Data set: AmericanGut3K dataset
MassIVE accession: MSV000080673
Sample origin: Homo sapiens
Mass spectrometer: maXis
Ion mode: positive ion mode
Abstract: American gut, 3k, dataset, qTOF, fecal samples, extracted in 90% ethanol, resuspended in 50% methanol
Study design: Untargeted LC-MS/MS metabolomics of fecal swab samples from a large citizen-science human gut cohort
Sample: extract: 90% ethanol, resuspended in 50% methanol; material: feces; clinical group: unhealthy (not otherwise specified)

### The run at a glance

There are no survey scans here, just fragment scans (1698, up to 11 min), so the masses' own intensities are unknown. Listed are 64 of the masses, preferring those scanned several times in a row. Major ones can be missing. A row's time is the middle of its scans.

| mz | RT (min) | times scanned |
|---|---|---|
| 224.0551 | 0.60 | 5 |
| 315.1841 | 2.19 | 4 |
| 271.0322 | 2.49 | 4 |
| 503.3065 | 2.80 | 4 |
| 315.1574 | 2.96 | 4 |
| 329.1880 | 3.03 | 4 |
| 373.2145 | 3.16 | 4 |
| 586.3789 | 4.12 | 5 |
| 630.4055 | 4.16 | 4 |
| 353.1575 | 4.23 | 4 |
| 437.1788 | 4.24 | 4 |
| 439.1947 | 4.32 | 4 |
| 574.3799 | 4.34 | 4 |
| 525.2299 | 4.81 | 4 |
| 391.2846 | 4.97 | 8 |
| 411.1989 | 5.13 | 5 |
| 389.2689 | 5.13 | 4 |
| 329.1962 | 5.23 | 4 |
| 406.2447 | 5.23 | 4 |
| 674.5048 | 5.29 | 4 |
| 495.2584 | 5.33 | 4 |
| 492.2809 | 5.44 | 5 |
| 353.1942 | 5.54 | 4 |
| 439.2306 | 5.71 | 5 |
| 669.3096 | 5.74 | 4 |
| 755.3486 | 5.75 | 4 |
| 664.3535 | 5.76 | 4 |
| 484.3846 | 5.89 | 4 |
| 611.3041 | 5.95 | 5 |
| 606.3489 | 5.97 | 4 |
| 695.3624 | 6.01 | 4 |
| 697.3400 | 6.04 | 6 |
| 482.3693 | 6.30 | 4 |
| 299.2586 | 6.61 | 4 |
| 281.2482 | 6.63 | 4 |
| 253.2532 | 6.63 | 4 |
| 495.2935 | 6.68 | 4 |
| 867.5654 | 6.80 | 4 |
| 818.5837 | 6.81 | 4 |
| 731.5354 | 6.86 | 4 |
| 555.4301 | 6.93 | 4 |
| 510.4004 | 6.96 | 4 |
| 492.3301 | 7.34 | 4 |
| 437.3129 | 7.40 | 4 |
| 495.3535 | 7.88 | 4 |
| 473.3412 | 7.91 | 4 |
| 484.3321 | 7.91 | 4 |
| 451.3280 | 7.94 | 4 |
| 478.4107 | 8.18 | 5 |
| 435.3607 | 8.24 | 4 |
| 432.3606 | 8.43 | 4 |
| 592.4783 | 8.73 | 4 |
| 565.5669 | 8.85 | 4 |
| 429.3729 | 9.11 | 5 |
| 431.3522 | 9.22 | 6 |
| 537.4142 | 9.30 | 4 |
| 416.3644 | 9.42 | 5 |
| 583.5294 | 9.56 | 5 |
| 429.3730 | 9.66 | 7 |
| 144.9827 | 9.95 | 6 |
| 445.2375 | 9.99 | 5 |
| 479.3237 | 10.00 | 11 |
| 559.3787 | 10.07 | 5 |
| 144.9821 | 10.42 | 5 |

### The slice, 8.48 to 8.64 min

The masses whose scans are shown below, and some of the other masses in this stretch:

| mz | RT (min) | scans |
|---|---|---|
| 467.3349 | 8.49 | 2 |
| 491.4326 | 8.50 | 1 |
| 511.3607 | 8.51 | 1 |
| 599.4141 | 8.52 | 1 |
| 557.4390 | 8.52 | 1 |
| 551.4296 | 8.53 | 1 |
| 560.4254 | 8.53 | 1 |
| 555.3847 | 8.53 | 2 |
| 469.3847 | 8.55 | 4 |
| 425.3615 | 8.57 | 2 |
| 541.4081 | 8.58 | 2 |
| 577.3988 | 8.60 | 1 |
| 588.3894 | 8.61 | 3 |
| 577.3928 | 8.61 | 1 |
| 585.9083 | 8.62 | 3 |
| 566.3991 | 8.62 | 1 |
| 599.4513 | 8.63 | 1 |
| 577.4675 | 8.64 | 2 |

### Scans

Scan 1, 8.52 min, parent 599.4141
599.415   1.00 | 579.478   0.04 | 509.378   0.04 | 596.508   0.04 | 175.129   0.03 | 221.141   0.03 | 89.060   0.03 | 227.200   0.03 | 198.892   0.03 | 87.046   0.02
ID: Tentative composition C33H59O9+. A better scan would help confirm this.

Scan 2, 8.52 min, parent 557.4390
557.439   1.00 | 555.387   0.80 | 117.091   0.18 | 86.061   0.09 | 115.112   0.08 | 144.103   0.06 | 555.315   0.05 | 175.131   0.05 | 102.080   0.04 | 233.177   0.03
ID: Tentative composition C30H62NaO7+. This ion alone may not settle the call.

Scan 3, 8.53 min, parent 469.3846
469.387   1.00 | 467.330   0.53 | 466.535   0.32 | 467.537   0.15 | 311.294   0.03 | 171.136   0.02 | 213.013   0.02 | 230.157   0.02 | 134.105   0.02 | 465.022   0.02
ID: Tentative composition C26H54NaO5+. This ion alone may not settle the call.

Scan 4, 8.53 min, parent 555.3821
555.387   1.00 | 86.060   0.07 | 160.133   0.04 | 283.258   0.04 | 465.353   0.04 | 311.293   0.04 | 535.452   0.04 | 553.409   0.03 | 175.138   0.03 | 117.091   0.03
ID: Fragments with one fitting formula: 117.091 C6H13O2+, 86.060 C4H8NO+. No formula scored well. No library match.

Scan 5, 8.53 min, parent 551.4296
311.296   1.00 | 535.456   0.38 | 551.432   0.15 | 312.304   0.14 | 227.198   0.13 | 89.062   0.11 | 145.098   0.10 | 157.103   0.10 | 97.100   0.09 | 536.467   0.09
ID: Tentative composition C33H59O6+. A better scan would help confirm this.
Peak formulas, by exact mass:
  551.432 C33H59O6+ (precursor)
  311.296 C20H39O2+
  97.100 C7H13+

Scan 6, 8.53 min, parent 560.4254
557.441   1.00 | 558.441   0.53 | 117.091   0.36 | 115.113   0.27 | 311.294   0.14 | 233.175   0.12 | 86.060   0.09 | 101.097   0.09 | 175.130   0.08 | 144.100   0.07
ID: Fragments with one fitting formula: 101.097 C6H13O+, 86.060 C4H8NO+. No formula scored well. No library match.

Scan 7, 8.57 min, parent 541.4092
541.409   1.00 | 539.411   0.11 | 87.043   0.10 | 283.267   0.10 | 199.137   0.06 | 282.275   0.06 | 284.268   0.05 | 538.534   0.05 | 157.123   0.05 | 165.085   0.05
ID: Fragments with one fitting formula: 157.123 C9H17O2+, 87.043 C4H7O2+. No formula scored well. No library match.

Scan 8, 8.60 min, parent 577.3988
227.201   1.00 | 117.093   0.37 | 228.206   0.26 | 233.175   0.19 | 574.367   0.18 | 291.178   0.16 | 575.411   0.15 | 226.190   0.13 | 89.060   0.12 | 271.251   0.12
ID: Fragments with one fitting formula: 89.060 C4H9O2+. No formula scored well. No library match.

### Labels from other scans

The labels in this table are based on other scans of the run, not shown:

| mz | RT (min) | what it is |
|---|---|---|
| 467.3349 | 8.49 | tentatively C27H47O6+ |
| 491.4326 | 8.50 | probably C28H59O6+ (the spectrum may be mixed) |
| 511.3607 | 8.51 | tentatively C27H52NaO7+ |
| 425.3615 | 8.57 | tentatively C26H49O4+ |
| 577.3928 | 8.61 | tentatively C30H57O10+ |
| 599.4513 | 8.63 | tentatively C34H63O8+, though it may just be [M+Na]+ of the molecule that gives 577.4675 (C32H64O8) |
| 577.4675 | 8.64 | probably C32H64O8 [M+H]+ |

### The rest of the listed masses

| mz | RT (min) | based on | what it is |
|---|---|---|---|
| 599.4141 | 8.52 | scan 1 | tentatively C33H59O9+ |
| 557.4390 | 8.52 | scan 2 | tentatively C30H62NaO7+ |
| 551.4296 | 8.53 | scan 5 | tentatively C33H59O6+ |
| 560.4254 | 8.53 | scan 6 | no label |
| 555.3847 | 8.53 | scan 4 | no label |
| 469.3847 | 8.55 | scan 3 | tentatively C26H54NaO5+ |
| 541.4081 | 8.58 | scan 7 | no label |
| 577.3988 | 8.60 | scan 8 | no label |
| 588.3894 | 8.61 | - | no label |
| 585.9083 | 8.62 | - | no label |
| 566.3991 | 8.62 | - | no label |